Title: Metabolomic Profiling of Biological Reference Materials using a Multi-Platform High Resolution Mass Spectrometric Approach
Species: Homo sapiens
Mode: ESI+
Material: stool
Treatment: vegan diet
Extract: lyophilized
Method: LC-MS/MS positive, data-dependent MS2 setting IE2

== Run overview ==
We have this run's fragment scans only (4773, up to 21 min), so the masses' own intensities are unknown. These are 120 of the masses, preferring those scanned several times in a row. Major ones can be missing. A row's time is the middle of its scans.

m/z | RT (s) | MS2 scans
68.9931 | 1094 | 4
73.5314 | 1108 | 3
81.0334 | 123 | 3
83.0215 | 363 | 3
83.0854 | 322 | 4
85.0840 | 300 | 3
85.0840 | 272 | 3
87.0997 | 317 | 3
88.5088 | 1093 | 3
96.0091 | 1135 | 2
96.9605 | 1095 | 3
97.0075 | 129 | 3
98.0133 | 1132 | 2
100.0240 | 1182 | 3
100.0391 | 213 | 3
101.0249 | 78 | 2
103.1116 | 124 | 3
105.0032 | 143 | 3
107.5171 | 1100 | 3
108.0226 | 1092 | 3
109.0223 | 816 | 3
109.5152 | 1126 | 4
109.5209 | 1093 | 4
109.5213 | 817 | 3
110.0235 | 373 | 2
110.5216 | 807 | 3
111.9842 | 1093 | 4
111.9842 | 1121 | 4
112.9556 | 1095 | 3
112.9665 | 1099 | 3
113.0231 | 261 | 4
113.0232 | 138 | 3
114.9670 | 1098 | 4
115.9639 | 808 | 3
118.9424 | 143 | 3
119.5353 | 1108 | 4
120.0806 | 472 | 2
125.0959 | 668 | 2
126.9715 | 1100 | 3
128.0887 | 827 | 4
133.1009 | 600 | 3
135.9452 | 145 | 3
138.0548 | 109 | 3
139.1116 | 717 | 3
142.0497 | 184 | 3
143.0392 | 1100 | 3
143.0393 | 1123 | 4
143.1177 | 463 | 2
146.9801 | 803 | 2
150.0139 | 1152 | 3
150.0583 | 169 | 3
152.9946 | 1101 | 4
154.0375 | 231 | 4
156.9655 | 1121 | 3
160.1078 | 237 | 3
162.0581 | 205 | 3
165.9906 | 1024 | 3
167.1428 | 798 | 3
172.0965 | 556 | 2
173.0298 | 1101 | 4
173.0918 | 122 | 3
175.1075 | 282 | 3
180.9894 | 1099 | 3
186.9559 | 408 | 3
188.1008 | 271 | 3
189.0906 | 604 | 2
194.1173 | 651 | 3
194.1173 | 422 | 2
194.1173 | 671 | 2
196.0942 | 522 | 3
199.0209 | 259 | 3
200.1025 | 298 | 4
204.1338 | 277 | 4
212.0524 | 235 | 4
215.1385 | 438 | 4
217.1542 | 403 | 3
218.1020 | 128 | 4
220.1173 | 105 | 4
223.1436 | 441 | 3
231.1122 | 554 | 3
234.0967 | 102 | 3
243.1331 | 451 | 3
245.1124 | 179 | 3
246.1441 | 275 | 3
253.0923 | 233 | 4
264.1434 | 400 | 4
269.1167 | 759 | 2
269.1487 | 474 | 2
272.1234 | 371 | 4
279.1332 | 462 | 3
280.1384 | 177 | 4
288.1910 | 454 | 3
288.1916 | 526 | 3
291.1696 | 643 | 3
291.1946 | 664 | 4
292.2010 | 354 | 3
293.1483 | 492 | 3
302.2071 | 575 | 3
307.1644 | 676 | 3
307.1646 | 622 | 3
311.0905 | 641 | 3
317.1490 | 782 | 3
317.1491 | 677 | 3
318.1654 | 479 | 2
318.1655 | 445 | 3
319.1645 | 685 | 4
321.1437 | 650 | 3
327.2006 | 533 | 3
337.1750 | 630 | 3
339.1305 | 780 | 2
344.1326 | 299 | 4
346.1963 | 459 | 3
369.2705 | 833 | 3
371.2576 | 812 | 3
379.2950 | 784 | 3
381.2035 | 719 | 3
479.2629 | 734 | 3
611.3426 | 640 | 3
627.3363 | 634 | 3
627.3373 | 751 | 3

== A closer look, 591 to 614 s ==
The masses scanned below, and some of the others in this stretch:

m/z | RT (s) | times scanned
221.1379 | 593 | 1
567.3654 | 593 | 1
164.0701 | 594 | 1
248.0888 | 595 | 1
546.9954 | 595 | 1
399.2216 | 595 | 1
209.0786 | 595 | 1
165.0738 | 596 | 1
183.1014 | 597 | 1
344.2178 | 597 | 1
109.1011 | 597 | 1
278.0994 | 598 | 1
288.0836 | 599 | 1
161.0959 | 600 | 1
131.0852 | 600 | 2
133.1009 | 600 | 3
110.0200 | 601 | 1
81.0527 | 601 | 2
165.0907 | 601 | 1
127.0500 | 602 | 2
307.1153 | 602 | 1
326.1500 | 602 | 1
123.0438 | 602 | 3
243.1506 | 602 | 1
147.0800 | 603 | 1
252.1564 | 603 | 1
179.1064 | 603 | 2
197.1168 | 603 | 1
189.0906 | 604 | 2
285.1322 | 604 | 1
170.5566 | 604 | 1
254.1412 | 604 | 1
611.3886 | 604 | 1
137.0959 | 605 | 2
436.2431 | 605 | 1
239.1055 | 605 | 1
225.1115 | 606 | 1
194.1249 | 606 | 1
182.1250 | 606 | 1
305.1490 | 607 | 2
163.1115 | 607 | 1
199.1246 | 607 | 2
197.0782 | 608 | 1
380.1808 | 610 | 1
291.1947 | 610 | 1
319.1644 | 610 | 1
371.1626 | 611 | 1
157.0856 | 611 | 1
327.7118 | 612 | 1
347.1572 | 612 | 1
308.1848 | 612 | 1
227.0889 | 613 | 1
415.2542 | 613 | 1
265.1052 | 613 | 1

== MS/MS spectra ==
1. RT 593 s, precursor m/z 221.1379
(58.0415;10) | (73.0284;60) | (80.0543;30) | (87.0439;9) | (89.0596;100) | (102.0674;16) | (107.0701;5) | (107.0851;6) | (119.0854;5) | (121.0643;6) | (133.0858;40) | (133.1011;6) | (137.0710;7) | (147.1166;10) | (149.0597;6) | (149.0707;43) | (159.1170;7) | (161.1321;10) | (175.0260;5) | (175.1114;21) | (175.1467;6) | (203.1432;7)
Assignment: C10H21O5+; most likely C10H20O5 as [M+H]+. No structure assigned.
Fragment ions:
  m/z 73.0284 C3H5O2+
  m/z 87.0439 C4H7O2+
  m/z 89.0596 C4H9O2+
  m/z 107.0701 C4H11O3+
  m/z 107.0851 C8H11+
  m/z 119.0854 C9H11+
  m/z 121.0643 C8H9O+
  m/z 133.0858 C6H13O3+ loss of C4H8O2
Structure candidates, most likely first:
  15-Crown-5, C1COCCOCCOCCOCCO1 as [M+H]+ 0.24
  pentaethylene glycol, OCCOCCOCCOCCOCCO as [M+H-H2O]+ 0.04
  not listed 0.72

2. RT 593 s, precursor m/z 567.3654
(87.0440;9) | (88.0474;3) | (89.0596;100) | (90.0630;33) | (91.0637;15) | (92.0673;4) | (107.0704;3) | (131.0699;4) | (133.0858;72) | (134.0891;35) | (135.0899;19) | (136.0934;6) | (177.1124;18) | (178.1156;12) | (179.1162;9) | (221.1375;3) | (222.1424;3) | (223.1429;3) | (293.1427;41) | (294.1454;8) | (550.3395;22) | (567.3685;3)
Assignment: Neutral losses: NH3 to 550.3395. Low-mass fragments fit 133.0858 C6H13O3+, 89.0596 C4H9O2+, 87.0440 C4H7O2+.

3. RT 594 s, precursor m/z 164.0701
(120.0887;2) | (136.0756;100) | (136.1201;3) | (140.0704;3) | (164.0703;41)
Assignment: The ion is C9H10NO2+.
Fragment ions:
  m/z 136.0756 C8H10NO+ loss of CO
  m/z 164.0703 precursor

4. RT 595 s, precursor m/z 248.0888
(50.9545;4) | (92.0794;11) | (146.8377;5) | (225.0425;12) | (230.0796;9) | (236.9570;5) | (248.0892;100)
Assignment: Tentative composition C11H15NNaO4+. Another ion of the same compound would help confirm this.

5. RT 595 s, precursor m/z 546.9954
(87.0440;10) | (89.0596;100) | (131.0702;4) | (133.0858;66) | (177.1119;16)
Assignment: Low-mass fragments fit 133.0858 C6H13O3+, 89.0596 C4H9O2+, 87.0440 C4H7O2+.

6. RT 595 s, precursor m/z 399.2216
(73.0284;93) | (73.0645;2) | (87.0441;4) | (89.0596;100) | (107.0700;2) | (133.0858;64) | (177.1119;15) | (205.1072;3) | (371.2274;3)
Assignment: C17H35O10+; most likely C17H34O10 as [M+H]+. No structure assigned.
Fragment ions:
  m/z 73.0284 C3H5O2+
  m/z 89.0596 C4H9O2+
  m/z 133.0858 C6H13O3+
  m/z 177.1119 C8H17O4+
Structure candidates for C17H34O10 [M+H]+, most likely first:
  O=COCCOCCOCCOCCOCCOCCOCCOCCO (in silico) 0.17
  O=C(O)CCOCCOCCOCCOCCOCCOCCOCCO 0.15
  not listed 0.68

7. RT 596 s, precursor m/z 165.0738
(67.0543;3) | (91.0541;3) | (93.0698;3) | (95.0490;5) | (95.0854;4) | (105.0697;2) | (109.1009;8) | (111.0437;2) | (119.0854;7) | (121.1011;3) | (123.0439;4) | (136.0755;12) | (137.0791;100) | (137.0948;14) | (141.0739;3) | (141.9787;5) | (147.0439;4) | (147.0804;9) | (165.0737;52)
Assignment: The ion is C9H10NO2+. What was isolated is the M+1 isotope of that ion.

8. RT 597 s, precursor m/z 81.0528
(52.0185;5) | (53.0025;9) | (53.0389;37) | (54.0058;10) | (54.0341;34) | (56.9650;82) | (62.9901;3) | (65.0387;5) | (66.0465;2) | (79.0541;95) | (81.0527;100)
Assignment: Unassigned.

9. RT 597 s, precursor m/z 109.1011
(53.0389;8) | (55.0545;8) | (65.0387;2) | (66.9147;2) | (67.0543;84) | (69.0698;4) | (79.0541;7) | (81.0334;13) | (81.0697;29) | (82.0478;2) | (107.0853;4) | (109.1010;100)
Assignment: The ion is C8H13+.
Fragment ions:
  m/z 53.0389 C4H5+ loss of C4H8
  m/z 55.0545 C4H7+ loss of C4H6
  m/z 67.0543 C5H7+ loss of C3H6
  m/z 69.0698 C5H9+ loss of C3H4
  m/z 79.0541 C6H7+ loss of C2H6
  m/z 81.0697 C6H9+ loss of C2H4
  m/z 109.1010 precursor

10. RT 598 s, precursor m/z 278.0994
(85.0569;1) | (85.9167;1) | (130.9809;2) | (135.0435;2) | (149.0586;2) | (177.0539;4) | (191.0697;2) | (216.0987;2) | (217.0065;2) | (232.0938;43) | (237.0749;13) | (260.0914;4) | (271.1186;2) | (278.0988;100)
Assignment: C12H17NNaO5+; most likely C12H17NO5 as [M+Na]+. No structure assigned.
Fragment ions:
  m/z 149.0586 C9H9O2+
  m/z 177.0539 C10H9O3+
  m/z 191.0697 C11H11O3+
  m/z 216.0987 C11H15NNaO2+ loss of CH2O3
  m/z 232.0938 C11H15NNaO3+ loss of CH2O2
  m/z 237.0749 C12H13O5+
  m/z 278.0988 precursor

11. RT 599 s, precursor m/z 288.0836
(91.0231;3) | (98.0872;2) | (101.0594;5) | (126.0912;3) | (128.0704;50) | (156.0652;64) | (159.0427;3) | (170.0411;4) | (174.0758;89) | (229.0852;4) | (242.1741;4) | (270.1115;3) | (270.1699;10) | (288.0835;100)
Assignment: Tentative composition C13H15NNaO5+. This scan alone may not settle the call.
Fragment ions:
  m/z 101.0594 C5H9O2+
  m/z 128.0704 C6H10NO2+
  m/z 156.0652 C7H10NO3+
  m/z 174.0758 C7H12NO4+
  m/z 288.0835 precursor
Structure candidates for C13H15NO5 [M+Na]+, most likely first:
  2-[2-(1,3-oxazolidin-2-yl)ethoxycarbonyl]benzoic acid, O=C(O)c1ccccc1C(=O)OCCC1NCCO1 0.18
  CCC1(O)CON(C(=O)c2ccccc2C(=O)O)C1 0.07
  2-(1-carboxybutylcarbamoyl)benzoic acid, CCCC(NC(=O)c1ccccc1C(=O)O)C(=O)O 0.05
  2-[(1-ethoxy-1-oxopropan-2-yl)carbamoyl]benzoic acid, CCOC(=O)C(C)NC(=O)c1ccccc1C(=O)O 0.03
  not listed 0.67

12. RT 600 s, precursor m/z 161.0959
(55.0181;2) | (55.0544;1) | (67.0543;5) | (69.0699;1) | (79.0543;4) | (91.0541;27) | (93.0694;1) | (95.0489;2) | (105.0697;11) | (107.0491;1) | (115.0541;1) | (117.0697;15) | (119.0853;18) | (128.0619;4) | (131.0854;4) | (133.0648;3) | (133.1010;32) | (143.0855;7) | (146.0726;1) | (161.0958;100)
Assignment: The ion is C11H13O+.
Fragment ions:
  m/z 55.0181 C3H3O+
  m/z 67.0543 C5H7+ loss of C6H6O
  m/z 79.0543 C6H7+ loss of C5H6O
  m/z 91.0541 C7H7+ loss of C4H6O
  m/z 95.0489 C6H7O+ loss of C5H6
  m/z 105.0697 C8H9+ loss of C3H4O
  m/z 117.0697 C9H9+ loss of C2H4O
  m/z 119.0853 C9H11+ loss of C2H2O
  m/z 128.0619 C10H8+•
  m/z 131.0854 C10H11+ loss of CH2O
  m/z 133.0648 C9H9O+ loss of C2H4
  m/z 133.1010 C10H13+ loss of CO
  m/z 143.0855 C11H11+ loss of H2O
  m/z 161.0958 precursor

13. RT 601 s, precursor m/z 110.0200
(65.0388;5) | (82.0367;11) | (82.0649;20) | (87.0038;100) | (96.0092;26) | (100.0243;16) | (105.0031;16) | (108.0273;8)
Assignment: Reads as inorganic or metal-containing ion. This scan alone may not settle the call.

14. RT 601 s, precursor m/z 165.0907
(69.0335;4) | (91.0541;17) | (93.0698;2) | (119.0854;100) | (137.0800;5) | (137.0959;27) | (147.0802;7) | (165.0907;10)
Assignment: The ion is C10H13O2+.
Fragment ions:
  m/z 69.0335 C4H5O+ loss of C6H8O
  m/z 91.0541 C7H7+ loss of C3H6O2
  m/z 119.0854 C9H11+ loss of CH2O2
  m/z 137.0959 C9H13O+ loss of CO
  m/z 147.0802 C10H11O+ loss of H2O
  m/z 165.0907 precursor

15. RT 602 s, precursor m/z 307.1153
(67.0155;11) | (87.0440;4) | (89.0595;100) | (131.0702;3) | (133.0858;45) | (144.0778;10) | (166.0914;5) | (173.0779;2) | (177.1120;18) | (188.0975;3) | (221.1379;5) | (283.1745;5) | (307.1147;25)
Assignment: Tentative composition C14H20NaO6+.
Fragment ions:
  m/z 67.0155 C2H4NaO+
  m/z 87.0440 C4H7O2+
  m/z 89.0595 C4H9O2+
  m/z 133.0858 C6H13O3+
  m/z 177.1120 C8H17O4+
  m/z 307.1147 precursor

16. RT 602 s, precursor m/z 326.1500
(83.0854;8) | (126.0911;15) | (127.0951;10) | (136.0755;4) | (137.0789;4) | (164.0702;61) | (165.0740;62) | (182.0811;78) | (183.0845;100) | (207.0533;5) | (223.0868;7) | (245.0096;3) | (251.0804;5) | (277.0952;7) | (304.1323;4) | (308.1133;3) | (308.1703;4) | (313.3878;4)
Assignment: Low-mass fragments fit 126.0911 C7H12NO+, 83.0854 C6H11+.

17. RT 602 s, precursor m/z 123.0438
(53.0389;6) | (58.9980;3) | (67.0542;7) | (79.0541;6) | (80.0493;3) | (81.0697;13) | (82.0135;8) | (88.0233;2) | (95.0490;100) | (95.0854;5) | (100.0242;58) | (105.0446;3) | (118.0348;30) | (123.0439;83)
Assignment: C7H7O2+; most likely C7H6O2 as [M+H]+. No structure assigned.

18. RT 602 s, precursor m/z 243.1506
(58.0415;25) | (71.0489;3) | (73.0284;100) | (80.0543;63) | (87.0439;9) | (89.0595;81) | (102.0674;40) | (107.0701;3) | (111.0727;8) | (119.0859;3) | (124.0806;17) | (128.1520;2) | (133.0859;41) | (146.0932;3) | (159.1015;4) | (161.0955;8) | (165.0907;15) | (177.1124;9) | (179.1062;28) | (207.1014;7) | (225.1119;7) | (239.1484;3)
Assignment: Unassigned.

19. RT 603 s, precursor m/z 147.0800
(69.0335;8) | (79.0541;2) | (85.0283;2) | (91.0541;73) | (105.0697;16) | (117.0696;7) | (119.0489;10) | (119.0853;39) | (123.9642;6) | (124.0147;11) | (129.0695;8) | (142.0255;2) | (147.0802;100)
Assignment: The ion is C10H11O+.
Fragment ions:
  m/z 69.0335 C4H5O+ loss of C6H6
  m/z 91.0541 C7H7+ loss of C3H4O
  m/z 105.0697 C8H9+ loss of C2H2O
  m/z 117.0696 C9H9+ loss of CH2O
  m/z 119.0489 C8H7O+ loss of C2H4
  m/z 119.0853 C9H11+ loss of CO
  m/z 129.0695 C10H9+ loss of H2O
  m/z 147.0802 precursor

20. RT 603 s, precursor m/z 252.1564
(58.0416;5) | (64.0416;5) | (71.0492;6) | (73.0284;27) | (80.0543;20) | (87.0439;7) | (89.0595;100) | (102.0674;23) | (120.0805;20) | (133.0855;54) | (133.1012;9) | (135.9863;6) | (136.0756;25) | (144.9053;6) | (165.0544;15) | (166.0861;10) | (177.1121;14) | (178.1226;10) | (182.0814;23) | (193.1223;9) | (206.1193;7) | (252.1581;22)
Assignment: C12H23NNaO3+; most likely C12H23NO3 as [M+Na]+. No structure assigned. Another ion of the same compound would help confirm this.
Fragment ions:
  m/z 71.0492 C4H7O+
  m/z 73.0284 C3H5O2+
  m/z 87.0439 C4H7O2+
  m/z 120.0805 C8H10N+
  m/z 133.1012 C10H13+
  m/z 136.0756 C8H10NO+
  m/z 178.1226 C11H16NO+
  m/z 193.1223 C12H17O2+
  m/z 252.1581 precursor

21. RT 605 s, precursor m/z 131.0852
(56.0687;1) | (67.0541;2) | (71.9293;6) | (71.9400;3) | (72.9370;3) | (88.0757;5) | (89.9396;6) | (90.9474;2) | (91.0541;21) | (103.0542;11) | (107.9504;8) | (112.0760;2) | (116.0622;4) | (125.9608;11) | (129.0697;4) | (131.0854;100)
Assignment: The ion is C10H11+.

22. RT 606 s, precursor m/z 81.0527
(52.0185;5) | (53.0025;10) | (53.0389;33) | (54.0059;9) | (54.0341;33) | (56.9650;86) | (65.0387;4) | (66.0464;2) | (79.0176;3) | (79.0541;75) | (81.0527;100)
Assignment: Not annotated.

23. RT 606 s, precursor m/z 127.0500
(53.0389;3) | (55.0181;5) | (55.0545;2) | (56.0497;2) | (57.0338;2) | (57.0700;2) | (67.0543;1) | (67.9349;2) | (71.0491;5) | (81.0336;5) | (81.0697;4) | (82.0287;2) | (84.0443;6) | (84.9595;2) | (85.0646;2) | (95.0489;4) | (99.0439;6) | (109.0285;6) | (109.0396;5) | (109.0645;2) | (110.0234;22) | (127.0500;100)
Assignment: [M+H]+ of C5H6N2O2, probably Thymine, Cc1cnc(O)nc1O. Class: Diazines.
Fragment ions:
  m/z 53.0389 C4H5+ loss of CH2N2O2
  m/z 55.0181 C3H3O+ loss of C2H4N2O
  m/z 55.0545 C4H7+ loss of CN2O2
  m/z 56.0497 C3H6N+ loss of C2HNO2
  m/z 57.0338 C3H5O+ loss of C2H2N2O
  m/z 71.0491 C4H7O+ loss of CN2O
  m/z 82.0287 C4H4NO+ loss of CH3NO
  m/z 84.0443 C4H6NO+ loss of HNCO
  m/z 109.0396 C5H5N2O+ loss of H2O
  m/z 110.0234 C5H4NO2+ loss of NH3
  m/z 127.0500 precursor
Structure candidates for C5H6N2O2 [M+H]+, most likely first:
  Thymine, Cc1cnc(O)nc1O 0.87
  not listed 0.13

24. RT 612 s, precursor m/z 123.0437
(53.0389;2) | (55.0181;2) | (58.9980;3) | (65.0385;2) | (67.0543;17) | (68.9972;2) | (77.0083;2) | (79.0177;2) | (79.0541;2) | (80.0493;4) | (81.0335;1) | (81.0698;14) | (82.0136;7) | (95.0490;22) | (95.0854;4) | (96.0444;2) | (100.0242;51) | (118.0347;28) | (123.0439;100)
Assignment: C7H7O2+; most likely C7H6O2 as [M+H]+. No structure assigned.

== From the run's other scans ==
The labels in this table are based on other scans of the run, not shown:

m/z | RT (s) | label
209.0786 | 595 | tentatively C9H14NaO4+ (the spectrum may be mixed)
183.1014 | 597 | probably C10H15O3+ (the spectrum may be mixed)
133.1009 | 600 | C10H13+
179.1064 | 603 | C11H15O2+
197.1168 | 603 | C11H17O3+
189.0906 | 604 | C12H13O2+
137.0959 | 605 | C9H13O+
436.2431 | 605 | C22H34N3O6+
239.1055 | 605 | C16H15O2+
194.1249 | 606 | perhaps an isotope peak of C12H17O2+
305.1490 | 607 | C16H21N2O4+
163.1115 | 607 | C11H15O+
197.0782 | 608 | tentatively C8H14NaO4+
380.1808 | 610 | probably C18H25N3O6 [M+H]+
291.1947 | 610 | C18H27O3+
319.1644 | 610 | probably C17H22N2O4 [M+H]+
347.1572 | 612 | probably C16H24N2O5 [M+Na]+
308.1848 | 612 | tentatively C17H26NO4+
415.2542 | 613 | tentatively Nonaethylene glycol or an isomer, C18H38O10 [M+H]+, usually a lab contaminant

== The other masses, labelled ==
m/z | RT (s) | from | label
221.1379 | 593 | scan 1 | probably C10H20O5 [M+H]+
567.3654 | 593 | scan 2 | unknown
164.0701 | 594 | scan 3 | C9H10NO2+
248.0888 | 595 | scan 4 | tentatively C11H15NNaO4+
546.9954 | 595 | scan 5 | unknown
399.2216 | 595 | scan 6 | probably C17H34O10 [M+H]+
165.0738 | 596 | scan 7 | perhaps an isotope peak of C9H10NO2+
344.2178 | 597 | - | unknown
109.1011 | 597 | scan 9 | C8H13+
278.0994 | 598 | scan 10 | probably C12H17NO5 [M+Na]+
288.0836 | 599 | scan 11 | tentatively C13H15NNaO5+
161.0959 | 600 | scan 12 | C11H13O+
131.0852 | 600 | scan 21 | probably C10H11+
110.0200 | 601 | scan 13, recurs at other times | probably an inorganic or metal-containing ion (perhaps background, or a peak's tail)
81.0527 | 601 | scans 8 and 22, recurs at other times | unknown (perhaps background, or a peak's tail)
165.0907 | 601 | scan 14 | C10H13O2+
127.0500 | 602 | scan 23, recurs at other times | likely Thymine, C5H6N2O2 [M+H]+ (perhaps background, or a peak's tail)
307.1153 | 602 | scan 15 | tentatively C14H20NaO6+
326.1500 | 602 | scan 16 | unknown
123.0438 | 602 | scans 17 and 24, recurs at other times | probably C7H6O2 [M+H]+ (perhaps background, or a peak's tail)
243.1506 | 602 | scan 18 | unknown
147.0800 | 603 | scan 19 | C10H11O+
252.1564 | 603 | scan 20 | probably C12H23NO3 [M+Na]+
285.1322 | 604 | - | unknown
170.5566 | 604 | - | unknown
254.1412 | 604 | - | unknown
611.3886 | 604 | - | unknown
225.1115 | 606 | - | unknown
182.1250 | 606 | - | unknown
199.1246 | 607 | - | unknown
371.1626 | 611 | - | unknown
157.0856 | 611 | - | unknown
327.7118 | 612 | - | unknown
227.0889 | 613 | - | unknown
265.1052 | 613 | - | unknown